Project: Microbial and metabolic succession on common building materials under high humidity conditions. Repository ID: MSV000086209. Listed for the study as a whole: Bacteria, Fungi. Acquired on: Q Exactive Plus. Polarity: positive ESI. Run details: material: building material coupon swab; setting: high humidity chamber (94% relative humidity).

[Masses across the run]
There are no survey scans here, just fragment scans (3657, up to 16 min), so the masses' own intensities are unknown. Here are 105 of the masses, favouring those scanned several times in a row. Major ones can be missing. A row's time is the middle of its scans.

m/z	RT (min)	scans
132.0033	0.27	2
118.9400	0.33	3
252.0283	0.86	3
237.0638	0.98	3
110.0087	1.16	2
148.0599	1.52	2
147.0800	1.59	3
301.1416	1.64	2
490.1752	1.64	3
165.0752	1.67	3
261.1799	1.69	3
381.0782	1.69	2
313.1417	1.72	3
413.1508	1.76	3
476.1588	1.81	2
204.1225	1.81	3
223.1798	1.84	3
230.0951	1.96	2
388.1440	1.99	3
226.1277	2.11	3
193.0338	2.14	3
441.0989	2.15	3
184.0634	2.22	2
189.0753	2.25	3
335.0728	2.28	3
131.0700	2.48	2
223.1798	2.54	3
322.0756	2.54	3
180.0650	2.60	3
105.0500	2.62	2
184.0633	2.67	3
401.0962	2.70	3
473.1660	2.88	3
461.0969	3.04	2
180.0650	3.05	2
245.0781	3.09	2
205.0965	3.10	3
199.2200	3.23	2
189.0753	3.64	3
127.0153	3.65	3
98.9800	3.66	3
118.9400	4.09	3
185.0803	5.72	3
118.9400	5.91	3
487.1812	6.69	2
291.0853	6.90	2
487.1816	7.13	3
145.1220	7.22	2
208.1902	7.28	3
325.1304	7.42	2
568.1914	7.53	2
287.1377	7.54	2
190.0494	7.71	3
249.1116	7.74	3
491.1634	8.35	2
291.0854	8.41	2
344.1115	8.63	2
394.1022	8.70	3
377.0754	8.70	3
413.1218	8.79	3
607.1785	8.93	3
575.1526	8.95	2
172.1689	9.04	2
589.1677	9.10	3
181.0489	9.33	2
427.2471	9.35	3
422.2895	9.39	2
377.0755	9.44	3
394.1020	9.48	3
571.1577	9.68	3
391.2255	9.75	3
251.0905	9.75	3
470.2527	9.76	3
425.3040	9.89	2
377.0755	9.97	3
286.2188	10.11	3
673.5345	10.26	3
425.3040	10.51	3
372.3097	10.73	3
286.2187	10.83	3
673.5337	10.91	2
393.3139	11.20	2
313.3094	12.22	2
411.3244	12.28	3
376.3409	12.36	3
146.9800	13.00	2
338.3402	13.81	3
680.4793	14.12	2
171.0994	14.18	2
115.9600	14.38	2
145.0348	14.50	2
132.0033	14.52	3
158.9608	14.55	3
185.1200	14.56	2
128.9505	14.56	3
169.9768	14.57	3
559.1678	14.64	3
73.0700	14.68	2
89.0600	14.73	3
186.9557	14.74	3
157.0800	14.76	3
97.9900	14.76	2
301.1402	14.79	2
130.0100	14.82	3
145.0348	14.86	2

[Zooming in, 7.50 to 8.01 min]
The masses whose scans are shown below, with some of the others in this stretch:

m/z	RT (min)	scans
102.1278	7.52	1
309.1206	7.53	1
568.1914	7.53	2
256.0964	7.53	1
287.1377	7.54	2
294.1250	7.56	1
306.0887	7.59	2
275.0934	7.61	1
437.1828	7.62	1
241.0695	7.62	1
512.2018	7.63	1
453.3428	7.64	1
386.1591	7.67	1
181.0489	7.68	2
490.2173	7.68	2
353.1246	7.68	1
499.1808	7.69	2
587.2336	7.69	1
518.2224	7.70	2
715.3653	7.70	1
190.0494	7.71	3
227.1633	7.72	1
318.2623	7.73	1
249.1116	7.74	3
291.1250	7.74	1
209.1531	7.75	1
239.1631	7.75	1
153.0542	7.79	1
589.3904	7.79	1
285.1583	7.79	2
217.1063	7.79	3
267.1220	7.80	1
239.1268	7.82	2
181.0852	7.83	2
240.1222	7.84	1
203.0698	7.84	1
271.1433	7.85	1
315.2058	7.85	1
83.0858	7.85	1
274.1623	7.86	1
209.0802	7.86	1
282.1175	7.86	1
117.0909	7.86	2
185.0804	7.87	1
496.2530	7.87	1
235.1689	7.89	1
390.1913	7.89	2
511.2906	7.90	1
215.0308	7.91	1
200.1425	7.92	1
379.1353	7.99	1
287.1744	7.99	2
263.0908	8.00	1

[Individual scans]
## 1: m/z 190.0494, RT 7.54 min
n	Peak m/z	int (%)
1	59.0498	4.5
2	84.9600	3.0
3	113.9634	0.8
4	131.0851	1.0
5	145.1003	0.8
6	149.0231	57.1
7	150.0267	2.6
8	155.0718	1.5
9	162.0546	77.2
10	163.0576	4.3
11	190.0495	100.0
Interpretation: Composition C10H8NO3+; not identified further.

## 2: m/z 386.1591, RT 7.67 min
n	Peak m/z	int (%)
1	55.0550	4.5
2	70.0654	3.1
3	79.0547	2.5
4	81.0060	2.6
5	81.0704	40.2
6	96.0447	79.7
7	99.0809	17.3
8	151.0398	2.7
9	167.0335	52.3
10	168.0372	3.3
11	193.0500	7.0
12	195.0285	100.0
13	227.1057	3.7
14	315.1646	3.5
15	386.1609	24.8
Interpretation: C21H24NO6+; most likely C21H23NO6 as [M+H]+. No structure assigned.

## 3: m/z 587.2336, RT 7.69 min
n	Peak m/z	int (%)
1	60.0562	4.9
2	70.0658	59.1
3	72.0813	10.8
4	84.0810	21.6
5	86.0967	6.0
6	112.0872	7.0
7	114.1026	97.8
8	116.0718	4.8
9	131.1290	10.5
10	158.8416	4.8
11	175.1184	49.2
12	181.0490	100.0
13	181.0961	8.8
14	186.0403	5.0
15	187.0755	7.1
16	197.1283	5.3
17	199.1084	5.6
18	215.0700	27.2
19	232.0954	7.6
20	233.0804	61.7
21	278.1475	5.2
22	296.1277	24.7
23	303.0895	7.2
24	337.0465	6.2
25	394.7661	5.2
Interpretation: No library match. No confident formula. Small ions: 131.1290 C5H15N4+, 114.1026 C5H12N3+, 84.0810 C5H10N+, 72.0813 C4H10N+, 70.0658 C4H8N+.

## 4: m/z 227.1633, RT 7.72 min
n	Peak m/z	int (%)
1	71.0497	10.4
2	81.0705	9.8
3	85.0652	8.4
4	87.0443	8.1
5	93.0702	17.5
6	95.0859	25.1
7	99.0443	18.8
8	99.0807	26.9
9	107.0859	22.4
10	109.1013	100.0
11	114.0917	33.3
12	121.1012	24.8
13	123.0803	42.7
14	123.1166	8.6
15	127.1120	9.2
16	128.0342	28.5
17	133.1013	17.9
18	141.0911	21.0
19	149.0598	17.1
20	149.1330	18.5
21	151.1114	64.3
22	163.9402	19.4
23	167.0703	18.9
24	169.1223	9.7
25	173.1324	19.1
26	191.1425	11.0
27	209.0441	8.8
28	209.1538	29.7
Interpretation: C13H23O3+; most likely C13H22O3 as [M+H]+. No structure assigned.

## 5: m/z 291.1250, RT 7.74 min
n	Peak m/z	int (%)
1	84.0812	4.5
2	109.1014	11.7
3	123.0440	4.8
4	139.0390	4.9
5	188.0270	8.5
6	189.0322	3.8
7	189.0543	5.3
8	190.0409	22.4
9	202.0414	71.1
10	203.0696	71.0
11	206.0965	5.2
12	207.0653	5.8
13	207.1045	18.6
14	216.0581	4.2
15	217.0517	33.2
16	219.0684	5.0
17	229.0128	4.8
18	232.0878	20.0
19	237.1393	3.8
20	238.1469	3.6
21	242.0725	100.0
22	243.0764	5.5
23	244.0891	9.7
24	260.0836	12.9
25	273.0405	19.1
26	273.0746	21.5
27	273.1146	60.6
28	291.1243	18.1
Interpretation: C16H20ClN2O+; most likely C16H19ClN2O as [M+H]+. No structure assigned.
Candidates for C16H19ClN2O [M+H]+, with the chance of each: carbinoxamine, CN(C)CCOC(c1ccc(Cl)cc1)c1ccccn1 0.35; not listed 0.65

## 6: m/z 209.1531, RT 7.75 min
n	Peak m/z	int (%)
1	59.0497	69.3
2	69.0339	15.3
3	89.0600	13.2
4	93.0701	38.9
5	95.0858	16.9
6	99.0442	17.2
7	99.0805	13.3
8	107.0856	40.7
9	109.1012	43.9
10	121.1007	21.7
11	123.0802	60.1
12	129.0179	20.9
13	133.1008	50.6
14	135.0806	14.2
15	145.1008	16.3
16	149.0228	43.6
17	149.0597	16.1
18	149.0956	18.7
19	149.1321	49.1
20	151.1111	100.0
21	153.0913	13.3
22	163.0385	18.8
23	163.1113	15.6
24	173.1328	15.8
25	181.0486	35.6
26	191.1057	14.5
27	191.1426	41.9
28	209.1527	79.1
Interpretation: Appears at about the same time as scan 4, and the two masses fit one molecule, C13H22O3, as [M+H]+ there and [M+H-H2O]+ here. So this ion is probably C13H21O2+.

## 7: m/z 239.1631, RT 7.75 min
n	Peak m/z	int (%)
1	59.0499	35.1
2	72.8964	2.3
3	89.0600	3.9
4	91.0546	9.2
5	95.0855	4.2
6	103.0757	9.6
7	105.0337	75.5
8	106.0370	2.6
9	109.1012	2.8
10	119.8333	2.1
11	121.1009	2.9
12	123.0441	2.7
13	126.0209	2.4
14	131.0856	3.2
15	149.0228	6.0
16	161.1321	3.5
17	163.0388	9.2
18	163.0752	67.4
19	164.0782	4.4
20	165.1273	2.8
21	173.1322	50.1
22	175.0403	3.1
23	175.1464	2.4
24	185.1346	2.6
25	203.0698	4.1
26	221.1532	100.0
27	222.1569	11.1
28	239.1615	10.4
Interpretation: Ion formula probably C14H23O3+.

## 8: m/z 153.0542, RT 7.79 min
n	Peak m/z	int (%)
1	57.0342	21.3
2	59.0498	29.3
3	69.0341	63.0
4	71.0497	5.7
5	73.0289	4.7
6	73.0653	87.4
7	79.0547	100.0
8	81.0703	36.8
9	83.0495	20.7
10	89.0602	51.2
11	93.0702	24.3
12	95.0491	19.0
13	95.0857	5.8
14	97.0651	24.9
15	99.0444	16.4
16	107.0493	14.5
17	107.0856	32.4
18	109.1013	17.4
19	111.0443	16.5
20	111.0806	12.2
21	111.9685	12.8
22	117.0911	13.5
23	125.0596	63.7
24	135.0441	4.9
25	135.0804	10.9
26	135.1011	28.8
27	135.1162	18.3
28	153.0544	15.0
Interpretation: Composition C8H9O3+; not identified further.

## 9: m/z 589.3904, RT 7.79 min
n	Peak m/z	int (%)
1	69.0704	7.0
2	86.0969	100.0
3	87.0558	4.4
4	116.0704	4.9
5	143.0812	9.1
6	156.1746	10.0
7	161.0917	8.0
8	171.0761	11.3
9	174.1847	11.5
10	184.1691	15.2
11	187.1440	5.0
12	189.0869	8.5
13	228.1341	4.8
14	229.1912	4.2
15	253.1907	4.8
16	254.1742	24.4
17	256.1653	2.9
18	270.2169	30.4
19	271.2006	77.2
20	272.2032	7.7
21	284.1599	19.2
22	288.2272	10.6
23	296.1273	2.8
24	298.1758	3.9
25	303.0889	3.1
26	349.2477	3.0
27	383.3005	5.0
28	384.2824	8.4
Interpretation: C27H53N6O8+; most likely C27H52N6O8 as [M+H]+. No structure assigned.

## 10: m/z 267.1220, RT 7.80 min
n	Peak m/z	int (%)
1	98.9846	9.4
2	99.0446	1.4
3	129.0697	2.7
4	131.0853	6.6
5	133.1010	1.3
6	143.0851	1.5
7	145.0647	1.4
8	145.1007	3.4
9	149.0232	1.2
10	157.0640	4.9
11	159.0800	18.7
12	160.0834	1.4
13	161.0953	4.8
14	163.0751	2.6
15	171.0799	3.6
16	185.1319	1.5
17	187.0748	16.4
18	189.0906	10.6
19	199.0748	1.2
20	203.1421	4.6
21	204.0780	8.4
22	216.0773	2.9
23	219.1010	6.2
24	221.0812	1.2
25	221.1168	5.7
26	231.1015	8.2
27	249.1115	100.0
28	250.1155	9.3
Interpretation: C14H19O5+; most likely C14H18O5 as [M+H]+. No structure assigned.

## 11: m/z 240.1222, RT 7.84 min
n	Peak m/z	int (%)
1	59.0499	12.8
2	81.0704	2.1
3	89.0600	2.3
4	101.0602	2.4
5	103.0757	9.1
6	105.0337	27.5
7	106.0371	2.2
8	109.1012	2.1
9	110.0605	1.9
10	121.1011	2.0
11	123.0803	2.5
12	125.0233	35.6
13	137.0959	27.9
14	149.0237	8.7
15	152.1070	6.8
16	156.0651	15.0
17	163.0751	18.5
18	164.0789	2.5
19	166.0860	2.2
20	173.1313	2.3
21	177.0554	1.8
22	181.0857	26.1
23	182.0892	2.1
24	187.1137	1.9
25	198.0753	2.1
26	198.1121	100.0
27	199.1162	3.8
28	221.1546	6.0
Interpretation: Level 3: C12H17NO4 | [M+H]+ | N-[1-(4-methoxy-6-oxopyran-2-yl)-2-methylpropyl]acetamide or isomer | COc1cc(C(NC(C)=O)C(C)C)oc(=O)c1. Belongs to Organoheterocyclic compounds > Pyrans.

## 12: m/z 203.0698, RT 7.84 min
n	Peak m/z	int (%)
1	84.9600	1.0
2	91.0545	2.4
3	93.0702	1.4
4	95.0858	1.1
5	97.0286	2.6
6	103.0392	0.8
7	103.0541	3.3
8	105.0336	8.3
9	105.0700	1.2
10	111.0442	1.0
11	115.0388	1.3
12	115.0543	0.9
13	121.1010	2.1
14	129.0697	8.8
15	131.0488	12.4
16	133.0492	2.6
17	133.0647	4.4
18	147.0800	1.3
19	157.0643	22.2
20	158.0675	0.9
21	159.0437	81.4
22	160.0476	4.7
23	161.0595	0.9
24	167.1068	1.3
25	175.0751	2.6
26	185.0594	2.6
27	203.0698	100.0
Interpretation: Composition C12H11O3+; not identified further.

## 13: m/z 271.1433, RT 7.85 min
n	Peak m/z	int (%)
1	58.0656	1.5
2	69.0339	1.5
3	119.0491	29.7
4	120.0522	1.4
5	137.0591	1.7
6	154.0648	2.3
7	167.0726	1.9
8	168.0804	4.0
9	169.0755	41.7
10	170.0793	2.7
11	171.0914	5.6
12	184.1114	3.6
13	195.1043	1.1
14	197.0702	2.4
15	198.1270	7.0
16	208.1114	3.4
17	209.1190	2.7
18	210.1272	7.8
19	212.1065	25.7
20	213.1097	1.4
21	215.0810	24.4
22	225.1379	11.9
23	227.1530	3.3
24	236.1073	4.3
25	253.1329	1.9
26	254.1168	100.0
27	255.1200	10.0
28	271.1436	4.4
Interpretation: C16H19N2O2+; most likely C16H18N2O2 as [M+H]+. No structure assigned.
Candidates for C16H18N2O2 [M+H]+, with the chance of each: clavicipitic acid, CC(C)=CC1NC(C(=O)O)Cc2c[nH]c3cccc1c23 0.24; CC1=CCc2cccc3[nH]cc(c23)CC(C(=O)O)NC1 0.05; CC(C)=CCc1cccc2c(CC(=N)C(=O)O)c[nH]c12 (in silico) 0.05; C=C(C)C=Cc1cccc2[nH]cc(CC(N)C(=O)O)c12 0.04; not listed 0.62

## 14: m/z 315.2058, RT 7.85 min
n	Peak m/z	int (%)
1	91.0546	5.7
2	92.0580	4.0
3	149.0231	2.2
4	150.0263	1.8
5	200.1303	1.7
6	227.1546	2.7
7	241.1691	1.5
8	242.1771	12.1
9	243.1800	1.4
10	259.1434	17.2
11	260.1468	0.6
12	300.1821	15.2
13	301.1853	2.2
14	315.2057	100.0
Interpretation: Ion formula probably C19H27N2O2+.

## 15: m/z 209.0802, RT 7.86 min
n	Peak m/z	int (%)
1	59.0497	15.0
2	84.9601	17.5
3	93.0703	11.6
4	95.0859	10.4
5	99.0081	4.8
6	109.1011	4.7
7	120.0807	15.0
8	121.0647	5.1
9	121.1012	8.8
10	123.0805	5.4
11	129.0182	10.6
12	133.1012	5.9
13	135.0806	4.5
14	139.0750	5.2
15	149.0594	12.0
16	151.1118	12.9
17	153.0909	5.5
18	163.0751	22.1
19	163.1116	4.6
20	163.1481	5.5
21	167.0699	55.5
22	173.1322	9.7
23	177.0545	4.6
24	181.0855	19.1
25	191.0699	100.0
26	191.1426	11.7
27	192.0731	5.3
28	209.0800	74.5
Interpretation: Formula only (level 4): ion C11H13O4+; adduct uncertain.

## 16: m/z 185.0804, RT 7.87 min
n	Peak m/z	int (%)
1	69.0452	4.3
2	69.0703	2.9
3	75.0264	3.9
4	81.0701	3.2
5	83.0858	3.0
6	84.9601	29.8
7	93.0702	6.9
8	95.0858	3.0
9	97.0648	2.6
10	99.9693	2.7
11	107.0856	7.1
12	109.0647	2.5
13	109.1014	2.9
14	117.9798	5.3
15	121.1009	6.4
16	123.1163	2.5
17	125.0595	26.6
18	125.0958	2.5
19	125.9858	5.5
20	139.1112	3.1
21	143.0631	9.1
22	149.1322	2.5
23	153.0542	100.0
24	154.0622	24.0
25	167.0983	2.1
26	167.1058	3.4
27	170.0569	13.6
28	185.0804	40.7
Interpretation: C9H13O4+; most likely C9H12O4 as [M+H]+. No structure assigned.

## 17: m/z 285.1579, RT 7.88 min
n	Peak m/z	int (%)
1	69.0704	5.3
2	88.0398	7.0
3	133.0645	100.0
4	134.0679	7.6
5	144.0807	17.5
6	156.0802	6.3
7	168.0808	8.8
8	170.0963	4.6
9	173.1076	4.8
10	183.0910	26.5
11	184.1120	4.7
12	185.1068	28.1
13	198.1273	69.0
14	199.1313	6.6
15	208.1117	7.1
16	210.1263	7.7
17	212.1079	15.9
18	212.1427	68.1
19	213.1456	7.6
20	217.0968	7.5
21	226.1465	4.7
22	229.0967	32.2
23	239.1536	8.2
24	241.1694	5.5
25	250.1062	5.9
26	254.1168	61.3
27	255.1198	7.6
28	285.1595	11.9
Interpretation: C17H21N2O2+; most likely C17H20N2O2 as [M+H]+. No structure assigned.
Candidates for C17H20N2O2 [M+H]+, with the chance of each: Penipaline A, CC(C)=CCc1cccc2c3c([nH]c12)CNC(C(=O)O)C3 0.36; CC(C)=CC1c2cccc3[nH]cc(c23)CC(C(=O)O)N1C (in silico) 0.04; not listed 0.60

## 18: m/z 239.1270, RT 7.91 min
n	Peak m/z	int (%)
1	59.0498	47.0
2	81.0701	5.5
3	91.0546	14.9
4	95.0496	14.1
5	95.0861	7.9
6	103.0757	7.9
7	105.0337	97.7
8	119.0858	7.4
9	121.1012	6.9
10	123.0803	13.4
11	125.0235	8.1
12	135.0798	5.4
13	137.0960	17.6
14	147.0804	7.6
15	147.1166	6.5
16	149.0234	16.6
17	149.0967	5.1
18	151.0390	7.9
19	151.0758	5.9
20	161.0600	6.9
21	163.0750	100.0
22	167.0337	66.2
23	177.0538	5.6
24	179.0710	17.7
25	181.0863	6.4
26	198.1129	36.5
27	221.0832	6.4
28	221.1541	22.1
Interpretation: C13H19O4+; most likely C13H18O4 as [M+H]+. No structure assigned.

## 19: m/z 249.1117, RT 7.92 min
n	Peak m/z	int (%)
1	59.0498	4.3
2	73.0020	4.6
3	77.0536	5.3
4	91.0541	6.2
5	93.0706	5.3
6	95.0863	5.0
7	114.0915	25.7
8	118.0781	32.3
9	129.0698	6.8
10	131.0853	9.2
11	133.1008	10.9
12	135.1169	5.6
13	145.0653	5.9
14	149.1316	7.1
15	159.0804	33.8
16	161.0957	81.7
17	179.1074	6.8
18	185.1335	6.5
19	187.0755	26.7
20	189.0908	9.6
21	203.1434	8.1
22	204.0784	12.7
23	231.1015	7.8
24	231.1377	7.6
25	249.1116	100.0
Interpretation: Appears at about the same time as scan 10, and together they fit one molecule, C14H18O5, as [M+H]+ there and [M+H-H2O]+ here. That would make the ion C14H17O4+.
Candidates for C14H16O4 [M+H]+, with the chance of each: COC(=O)C1(C)CCc2cc(OC)ccc2C1=O 0.10; not listed 0.90

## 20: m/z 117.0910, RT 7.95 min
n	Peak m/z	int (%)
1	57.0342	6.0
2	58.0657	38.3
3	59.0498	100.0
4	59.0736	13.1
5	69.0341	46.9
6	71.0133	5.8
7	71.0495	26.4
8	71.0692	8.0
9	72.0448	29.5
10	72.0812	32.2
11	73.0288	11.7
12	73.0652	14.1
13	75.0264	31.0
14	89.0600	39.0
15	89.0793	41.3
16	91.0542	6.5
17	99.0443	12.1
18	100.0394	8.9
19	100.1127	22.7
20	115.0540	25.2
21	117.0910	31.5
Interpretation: Composition C6H13O2+; not identified further.

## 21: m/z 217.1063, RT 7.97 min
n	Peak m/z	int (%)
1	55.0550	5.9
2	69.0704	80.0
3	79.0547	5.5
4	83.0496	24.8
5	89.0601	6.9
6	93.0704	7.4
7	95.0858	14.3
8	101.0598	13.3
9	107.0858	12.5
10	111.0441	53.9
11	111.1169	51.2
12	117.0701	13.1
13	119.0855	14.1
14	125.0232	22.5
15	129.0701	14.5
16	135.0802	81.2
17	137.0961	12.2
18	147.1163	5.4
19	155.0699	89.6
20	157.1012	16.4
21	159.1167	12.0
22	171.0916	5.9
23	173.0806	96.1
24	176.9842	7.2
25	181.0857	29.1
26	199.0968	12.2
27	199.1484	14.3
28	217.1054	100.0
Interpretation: C10H17O5+; most likely C10H16O5 as [M+H]+. No structure assigned.

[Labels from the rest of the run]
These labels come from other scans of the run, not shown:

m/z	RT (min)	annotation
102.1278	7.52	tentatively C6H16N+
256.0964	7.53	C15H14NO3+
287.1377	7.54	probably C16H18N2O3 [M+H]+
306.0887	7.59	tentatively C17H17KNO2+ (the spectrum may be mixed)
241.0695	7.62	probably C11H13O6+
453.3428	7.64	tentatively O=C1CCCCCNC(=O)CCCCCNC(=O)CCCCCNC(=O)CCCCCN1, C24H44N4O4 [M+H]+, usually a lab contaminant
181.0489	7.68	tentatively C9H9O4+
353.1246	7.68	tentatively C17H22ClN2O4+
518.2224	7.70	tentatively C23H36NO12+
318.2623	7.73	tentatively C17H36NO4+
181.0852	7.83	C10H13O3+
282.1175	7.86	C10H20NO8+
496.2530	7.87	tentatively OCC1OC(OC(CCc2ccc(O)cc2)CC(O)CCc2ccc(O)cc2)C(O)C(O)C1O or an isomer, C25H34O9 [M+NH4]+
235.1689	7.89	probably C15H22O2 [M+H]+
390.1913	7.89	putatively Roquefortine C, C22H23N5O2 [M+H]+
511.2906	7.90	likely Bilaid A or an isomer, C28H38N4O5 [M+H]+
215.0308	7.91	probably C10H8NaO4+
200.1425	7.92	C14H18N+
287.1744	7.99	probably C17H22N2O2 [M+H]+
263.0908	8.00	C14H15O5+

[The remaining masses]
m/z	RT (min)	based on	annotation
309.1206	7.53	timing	probably [M+Na]+ of the molecule that gives 287.1377 (C16H18N2O3)
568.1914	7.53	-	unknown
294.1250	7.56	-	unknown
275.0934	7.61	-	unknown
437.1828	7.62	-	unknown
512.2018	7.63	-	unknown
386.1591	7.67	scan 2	probably C21H23NO6 [M+H]+
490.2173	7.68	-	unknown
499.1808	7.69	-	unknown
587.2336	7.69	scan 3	unknown
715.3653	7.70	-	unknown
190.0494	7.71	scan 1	C10H8NO3+
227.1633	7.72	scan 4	probably C13H22O3 [M+H]+
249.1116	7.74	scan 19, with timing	probably [M+H-H2O]+ of the molecule that gives 267.1220 (C14H18O5)
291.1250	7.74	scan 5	probably C16H19ClN2O [M+H]+
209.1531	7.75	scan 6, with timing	probably [M+H-H2O]+ of the molecule that gives 227.1633 (C13H22O3)
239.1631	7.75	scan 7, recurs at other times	tentatively C14H23O3+ (perhaps background, or a peak's tail)
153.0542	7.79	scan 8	C8H9O3+
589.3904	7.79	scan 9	probably C27H52N6O8 [M+H]+
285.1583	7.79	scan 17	probably C17H20N2O2 [M+H]+
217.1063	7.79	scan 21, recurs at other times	probably C10H16O5 [M+H]+ (perhaps background, or a peak's tail)
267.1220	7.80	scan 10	probably C14H18O5 [M+H]+
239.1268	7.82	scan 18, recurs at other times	probably C13H18O4 [M+H]+ (perhaps background, or a peak's tail)
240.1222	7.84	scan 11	tentatively N-[1-(4-methoxy-6-oxopyran-2-yl)-2-methylpropyl]acetamide or an isomer, C12H17NO4 [M+H]+
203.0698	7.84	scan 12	C12H11O3+
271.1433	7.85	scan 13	probably C16H18N2O2 [M+H]+
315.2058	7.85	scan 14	tentatively C19H27N2O2+
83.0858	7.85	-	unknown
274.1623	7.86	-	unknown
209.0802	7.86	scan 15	C11H13O4+
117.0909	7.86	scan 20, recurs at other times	probably C6H13O2+ (perhaps background, or a peak's tail)
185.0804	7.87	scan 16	probably C9H12O4 [M+H]+
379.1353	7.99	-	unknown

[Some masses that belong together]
- At 7.54 min, 2 masses probably come from one molecule, C16H18N2O3: 287.1377 [M+H]+ and 309.1206 [M+Na]+.
- At 7.72 min, 2 masses probably come from one molecule, C13H22O3: 227.1633 [M+H]+ and 209.1531 [M+H-H2O]+.
- At 7.80 min, 2 masses probably come from one molecule, C14H18O5: 267.1220 [M+H]+ and 249.1116 [M+H-H2O]+.